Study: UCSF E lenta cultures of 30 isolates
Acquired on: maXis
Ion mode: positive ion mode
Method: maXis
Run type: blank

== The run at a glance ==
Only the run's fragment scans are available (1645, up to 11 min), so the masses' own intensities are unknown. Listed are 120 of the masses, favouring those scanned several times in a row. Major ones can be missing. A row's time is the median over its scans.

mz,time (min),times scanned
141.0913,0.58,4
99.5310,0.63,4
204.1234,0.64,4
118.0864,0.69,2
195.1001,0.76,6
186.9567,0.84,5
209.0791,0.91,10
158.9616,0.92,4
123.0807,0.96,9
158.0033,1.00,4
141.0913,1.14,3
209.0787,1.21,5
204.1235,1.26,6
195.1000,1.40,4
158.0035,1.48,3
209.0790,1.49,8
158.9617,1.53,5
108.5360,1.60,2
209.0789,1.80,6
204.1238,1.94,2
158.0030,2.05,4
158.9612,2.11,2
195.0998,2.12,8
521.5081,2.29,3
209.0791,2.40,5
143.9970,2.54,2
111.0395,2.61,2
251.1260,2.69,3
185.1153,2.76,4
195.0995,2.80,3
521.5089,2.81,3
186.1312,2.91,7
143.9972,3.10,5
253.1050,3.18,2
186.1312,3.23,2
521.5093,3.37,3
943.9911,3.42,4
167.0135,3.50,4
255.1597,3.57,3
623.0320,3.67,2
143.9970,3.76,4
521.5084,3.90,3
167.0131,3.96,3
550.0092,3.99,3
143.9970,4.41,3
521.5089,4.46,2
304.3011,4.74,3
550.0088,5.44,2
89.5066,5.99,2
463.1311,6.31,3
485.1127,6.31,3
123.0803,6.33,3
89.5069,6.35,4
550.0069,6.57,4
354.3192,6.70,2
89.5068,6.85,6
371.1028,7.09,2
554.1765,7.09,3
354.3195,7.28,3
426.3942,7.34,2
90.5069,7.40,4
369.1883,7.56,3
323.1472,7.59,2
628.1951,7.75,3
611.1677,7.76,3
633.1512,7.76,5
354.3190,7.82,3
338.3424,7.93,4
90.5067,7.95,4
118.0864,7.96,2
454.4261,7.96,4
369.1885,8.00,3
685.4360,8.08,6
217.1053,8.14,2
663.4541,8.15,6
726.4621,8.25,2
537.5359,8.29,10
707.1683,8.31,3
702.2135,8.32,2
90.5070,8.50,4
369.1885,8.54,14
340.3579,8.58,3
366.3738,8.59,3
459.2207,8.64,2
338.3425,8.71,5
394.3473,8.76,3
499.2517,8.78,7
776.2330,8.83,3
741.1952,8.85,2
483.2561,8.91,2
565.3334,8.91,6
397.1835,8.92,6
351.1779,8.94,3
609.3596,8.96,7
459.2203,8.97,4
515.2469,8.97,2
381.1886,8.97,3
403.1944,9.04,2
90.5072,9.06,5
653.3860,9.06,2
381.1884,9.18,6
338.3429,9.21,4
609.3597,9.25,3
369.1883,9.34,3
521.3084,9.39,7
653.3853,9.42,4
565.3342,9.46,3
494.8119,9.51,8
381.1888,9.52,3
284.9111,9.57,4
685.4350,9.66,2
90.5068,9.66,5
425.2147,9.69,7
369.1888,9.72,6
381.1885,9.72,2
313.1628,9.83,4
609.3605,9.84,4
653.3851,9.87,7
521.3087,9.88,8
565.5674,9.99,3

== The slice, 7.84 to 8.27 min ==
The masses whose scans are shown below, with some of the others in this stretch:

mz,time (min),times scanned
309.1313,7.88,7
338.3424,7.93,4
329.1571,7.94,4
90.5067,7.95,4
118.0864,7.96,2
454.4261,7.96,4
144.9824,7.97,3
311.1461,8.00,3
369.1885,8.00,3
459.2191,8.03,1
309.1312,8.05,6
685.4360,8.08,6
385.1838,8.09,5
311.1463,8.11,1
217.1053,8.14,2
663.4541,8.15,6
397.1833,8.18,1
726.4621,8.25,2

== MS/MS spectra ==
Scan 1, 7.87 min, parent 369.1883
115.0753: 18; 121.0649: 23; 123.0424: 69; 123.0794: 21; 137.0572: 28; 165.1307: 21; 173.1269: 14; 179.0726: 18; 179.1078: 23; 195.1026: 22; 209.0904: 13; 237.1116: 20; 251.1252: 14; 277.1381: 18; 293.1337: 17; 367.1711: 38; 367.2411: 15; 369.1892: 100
No confident match or formula.

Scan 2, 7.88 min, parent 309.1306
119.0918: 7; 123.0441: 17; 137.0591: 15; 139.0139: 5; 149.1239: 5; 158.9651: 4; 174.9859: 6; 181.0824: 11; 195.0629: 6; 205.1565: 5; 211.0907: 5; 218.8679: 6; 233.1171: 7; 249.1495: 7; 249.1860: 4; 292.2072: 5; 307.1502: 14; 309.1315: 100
Unassigned.

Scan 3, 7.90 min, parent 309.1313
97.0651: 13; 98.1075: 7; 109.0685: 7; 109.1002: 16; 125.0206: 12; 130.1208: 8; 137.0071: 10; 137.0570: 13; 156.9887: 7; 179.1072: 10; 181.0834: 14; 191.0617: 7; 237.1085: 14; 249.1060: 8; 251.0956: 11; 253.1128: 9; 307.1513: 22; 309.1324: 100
Unknown.

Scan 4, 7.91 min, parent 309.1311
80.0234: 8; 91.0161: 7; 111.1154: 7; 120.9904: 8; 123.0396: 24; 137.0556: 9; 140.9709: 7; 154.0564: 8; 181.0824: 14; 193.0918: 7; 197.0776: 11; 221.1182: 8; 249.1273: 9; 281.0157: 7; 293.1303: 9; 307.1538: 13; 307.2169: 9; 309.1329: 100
Unassigned.

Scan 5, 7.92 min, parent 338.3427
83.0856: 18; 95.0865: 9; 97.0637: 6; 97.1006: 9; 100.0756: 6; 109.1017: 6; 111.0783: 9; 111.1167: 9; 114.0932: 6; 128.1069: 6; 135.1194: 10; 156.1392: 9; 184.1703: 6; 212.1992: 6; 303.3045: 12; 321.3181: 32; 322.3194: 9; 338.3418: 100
The ion is C22H44NO+. Likely class: Fatty Acyls.
Assigned peaks: 83.0856: C6H11+ | 95.0865: C7H11+ | 97.1006: C7H13+ | 100.0756: C5H10NO+ | 109.1017: C8H13+ | 111.1167: C8H15+ | 128.1069: C7H14NO+ | 156.1392: C9H18NO+ loss of C13H26 | 184.1703: C11H22NO+ loss of C11H22 | 303.3045: C22H39+ loss of H2O + NH3 | 338.3418: precursor

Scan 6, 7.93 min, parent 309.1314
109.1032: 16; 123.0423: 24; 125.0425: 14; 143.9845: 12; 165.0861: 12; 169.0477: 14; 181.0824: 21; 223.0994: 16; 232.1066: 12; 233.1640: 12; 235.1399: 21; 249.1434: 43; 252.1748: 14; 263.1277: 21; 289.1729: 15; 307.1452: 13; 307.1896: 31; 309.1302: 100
Tentative composition C11H21N2O8+. The call may need more than this one scan.

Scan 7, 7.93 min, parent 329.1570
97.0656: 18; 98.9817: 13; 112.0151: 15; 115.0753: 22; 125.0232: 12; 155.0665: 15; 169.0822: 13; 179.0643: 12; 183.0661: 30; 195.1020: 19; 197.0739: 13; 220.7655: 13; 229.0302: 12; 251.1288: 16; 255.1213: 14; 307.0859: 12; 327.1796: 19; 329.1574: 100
Tentative composition C14H26NaO7+. This ion alone may not settle the call.

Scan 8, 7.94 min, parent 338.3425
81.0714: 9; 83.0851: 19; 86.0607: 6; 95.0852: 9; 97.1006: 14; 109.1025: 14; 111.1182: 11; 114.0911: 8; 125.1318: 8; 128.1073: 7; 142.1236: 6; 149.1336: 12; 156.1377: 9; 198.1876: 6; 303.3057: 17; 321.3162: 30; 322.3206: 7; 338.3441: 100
Ion C22H44NO+, likely [M+H]+ of C22H43NO; structure open. Likely class: Fatty Acyls.
Assigned peaks: 83.0851: C6H11+ | 86.0607: C4H8NO+ | 95.0852: C7H11+ | 97.1006: C7H13+ | 114.0911: C6H12NO+ | 125.1318: C9H17+ | 128.1073: C7H14NO+ | 142.1236: C8H16NO+ loss of C14H28 | 149.1336: C11H17+ | 156.1377: C9H18NO+ loss of C13H26 | 303.3057: C22H39+ loss of H2O + NH3 | 321.3162: C22H41O+ loss of NH3 | 338.3441: precursor

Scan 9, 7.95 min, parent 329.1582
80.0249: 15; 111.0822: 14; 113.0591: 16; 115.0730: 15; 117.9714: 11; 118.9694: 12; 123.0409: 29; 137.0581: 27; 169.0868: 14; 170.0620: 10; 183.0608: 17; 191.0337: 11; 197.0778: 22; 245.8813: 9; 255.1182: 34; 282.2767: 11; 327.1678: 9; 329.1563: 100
Tentative composition C14H26NaO7+. This ion alone may not settle the call.

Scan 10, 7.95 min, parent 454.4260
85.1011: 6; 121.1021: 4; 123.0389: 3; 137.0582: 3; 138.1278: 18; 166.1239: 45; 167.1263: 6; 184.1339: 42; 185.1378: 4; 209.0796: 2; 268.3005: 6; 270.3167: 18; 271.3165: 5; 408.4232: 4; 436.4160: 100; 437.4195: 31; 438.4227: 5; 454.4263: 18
[M+H]+ of C28H55NO3; a weak lead is 10-(octadecylamino)-10-oxodecanoic acid, CCCCCCCCCCCCCCCCCCNC(=O)CCCCCCCCC(=O)O or something close to it. Likely class: Fatty Acyls.
Assigned peaks: 85.1011: C6H13+ | 121.1021: C9H13+ | 138.1278: C9H16N+ | 166.1239: C10H16NO+ | 184.1339: C10H18NO2+ | 268.3005: C18H38N+ loss of C10H18O3 | 270.3167: C18H40N+ loss of C10H16O3 | 436.4160: C28H54NO2+ loss of H2O | 454.4263: precursor

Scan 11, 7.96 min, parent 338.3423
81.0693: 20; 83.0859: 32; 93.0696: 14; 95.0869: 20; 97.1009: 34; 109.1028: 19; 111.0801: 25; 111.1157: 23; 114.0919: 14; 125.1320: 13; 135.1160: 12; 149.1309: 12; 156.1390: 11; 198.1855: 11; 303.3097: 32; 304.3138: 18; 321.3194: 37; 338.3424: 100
The ion is C22H44NO+.

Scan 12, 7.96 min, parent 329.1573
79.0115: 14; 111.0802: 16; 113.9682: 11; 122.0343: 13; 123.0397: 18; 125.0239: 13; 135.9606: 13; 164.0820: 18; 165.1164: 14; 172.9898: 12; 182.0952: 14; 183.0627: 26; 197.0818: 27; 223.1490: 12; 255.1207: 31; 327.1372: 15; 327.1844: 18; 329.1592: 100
Tentative composition C14H26NaO7+. This ion alone may not settle the call.

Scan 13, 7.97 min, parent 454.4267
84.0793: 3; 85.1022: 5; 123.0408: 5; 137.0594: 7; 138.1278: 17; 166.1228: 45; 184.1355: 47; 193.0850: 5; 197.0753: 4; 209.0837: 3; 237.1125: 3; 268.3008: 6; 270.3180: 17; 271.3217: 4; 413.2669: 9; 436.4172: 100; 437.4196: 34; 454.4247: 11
The ion is C28H56NO3+. A better scan would help confirm this.
Assigned peaks: 85.1022: C6H13+ | 137.0594: C8H9O2+ | 138.1278: C9H16N+ | 166.1228: C10H16NO+ | 268.3008: C18H38N+ loss of C10H18O3 | 436.4172: C28H54NO2+ loss of H2O | 454.4247: precursor

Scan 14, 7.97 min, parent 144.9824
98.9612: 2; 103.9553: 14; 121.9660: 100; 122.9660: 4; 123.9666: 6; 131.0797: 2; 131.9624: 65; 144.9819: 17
Tentative composition C5H2N2NaS+. A better scan would help confirm this. Some main peaks are unassigned, so the spectrum may be mixed.

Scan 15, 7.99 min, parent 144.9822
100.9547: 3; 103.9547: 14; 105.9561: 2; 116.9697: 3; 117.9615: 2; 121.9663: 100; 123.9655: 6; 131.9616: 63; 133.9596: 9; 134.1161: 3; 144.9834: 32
Reads as inorganic or metal-containing ion.

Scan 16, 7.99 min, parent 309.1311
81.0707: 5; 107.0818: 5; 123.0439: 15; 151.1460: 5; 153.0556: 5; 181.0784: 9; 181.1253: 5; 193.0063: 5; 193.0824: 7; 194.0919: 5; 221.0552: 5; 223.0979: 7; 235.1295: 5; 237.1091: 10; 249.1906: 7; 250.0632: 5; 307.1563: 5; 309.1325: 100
Tentative composition C14H22NaO6+. The call may need more than this one scan.

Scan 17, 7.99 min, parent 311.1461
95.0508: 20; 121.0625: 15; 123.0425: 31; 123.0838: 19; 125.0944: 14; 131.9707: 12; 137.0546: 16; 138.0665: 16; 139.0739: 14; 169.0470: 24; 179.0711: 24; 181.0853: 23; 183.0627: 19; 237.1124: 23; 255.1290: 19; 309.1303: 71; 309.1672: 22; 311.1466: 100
Tentative composition C14H24NaO6+. A better scan would help confirm this.

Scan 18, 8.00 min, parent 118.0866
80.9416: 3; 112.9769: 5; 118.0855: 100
Tentative composition C5H12NO2+.

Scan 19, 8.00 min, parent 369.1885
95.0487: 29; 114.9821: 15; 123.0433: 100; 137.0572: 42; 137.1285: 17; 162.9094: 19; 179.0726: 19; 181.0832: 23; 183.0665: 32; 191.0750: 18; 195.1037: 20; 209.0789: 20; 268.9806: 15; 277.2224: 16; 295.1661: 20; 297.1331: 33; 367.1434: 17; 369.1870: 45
Unassigned.

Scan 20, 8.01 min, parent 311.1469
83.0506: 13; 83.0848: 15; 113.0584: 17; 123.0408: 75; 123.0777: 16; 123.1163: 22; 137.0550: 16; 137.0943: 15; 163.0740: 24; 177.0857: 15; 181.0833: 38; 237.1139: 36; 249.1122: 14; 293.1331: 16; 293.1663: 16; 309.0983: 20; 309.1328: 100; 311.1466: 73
Tentative composition C14H24NaO6+. The call may need more than this one scan.

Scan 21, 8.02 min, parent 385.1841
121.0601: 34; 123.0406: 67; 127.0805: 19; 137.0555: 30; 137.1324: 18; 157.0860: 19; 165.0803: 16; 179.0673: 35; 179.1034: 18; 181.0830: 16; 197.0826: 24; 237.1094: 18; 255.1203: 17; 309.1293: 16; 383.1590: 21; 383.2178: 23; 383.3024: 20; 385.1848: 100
Tentative composition C19H29O8+. A better scan would help confirm this. Some main peaks are unassigned, so the spectrum may be mixed.

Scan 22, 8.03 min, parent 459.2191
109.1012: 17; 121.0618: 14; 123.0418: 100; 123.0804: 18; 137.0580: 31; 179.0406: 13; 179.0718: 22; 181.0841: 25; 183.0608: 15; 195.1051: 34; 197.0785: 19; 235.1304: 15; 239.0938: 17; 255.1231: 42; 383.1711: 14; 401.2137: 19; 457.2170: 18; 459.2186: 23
Low-mass fragments fit 109.1012 C8H13+.

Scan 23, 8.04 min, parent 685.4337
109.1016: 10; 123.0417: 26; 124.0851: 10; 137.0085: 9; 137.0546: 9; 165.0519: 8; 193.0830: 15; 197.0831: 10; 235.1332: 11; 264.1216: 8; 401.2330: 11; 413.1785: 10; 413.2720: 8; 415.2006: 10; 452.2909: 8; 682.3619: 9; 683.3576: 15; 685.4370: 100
Tentative composition C42H63NaO4P+. This ion alone may not settle the call.

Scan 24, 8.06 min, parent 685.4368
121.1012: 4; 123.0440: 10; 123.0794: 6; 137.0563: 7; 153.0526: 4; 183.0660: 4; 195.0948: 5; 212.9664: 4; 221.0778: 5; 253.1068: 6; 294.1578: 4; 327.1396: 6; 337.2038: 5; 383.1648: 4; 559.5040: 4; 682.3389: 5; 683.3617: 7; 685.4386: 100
The ion is C42H63NaO4P+. This ion alone may not settle the call.

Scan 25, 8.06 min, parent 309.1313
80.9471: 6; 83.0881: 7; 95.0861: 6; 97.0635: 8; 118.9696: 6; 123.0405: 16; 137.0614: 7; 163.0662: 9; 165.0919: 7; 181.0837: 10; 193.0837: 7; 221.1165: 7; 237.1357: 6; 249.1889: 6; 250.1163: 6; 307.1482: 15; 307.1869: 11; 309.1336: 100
Low-mass fragments fit 95.0861 C7H11+.

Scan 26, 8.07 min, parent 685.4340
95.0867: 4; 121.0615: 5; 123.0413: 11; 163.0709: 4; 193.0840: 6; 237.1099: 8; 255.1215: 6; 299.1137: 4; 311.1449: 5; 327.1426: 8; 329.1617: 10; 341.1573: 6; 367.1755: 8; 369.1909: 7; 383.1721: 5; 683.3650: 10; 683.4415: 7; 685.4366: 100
The ion is C42H63NaO4P+. This ion alone may not settle the call.

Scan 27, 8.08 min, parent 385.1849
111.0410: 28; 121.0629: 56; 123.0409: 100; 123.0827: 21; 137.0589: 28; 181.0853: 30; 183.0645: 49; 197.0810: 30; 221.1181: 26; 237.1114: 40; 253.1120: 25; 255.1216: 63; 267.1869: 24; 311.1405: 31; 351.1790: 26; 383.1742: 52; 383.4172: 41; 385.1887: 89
Tentative composition C19H29O8+. Some main peaks are unassigned, so the spectrum may be mixed.

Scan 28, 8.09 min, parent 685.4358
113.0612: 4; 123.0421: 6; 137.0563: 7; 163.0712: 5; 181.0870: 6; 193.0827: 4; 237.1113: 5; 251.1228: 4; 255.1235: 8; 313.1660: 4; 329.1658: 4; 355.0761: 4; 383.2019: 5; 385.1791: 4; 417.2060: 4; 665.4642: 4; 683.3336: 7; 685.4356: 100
The ion is C42H63NaO4P+. This ion alone may not settle the call.

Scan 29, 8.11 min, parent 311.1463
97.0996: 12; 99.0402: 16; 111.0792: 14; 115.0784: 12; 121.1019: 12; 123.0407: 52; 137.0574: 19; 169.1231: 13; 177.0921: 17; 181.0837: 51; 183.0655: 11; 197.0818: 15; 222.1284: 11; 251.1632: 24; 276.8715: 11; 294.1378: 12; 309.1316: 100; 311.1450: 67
Low-mass fragments fit 169.1231 C10H17O2+, 121.1019 C9H13+.

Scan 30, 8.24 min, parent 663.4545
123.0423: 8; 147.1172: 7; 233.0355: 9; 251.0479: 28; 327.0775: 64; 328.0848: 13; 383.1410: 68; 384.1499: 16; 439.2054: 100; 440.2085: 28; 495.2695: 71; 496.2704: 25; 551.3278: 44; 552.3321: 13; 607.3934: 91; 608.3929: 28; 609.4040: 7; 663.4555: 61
C42H63O4P, [M+H]+: Tris(2,4-di-tert-butylphenyl)phosphate or an isomer (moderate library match). CC(C)(C)c1ccc(OP(=O)(Oc2ccc(C(C)(C)C)cc2C(C)(C)C)Oc2ccc(C(C)(C)C)cc2C(C)(C)C)c(C(C)(C)C)c1. Belongs to Organic acids and derivatives > Organic phosphoric acids and derivatives.
Assigned peaks: 327.0775: C18H16O4P+ | 328.0848: C18H17O4P+• | 383.1410: C22H24O4P+ | 384.1499: C22H25O4P+• | 439.2054: C26H32O4P+ | 495.2695: C30H40O4P+ loss of C12H24 | 551.3278: C34H48O4P+ loss of C8H16 | 607.3934: C38H56O4P+ loss of C4H8 | 609.4040: C38H58O4P+ loss of C4H6 | 663.4555: precursor

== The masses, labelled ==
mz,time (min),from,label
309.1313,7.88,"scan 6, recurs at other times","tentatively C11H21N2O8+ (perhaps background, or a peak's tail)"
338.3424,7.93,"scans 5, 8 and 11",probably C22H43NO [M+H]+
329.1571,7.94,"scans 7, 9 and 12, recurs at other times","tentatively C14H26NaO7+ (perhaps background, or a peak's tail)"
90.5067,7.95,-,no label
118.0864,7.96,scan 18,tentatively C5H12NO2+
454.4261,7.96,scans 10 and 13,"tentatively 10-(octadecylamino)-10-oxodecanoic acid or an isomer, C28H55NO3 [M+H]+, usually a lab contaminant"
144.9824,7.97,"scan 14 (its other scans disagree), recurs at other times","tentatively C5H2N2NaS+ (the spectrum may be mixed) (perhaps background, or a peak's tail)"
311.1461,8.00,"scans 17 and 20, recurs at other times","tentatively C14H24NaO6+ (perhaps background, or a peak's tail)"
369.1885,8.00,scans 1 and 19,no label
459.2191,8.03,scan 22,no label
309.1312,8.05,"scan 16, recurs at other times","tentatively C14H22NaO6+ (perhaps background, or a peak's tail)"
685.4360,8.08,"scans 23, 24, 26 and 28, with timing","probably [M+Na]+ of the molecule that gives 663.4541 (tentatively Tris(2,4-di-tert-butylphenyl)phosphate or an isomer), usually a lab contaminant"
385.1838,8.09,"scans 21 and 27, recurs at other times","tentatively C19H29O8+ (the spectrum may be mixed) (perhaps background, or a peak's tail)"
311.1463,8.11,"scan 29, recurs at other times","no label (perhaps background, or a peak's tail)"
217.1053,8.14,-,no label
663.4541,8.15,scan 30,"tentatively Tris(2,4-di-tert-butylphenyl)phosphate or an isomer, C42H63O4P [M+H]+, usually a lab contaminant"
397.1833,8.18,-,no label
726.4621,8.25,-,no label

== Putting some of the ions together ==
- At 8.15 min, 2 masses probably come from one molecule, tentatively Tris(2,4-di-tert-butylphenyl)phosphate or an isomer (C42H63O4P), usually a lab contaminant: 663.4541 [M+H]+ and 685.4360 [M+Na]+.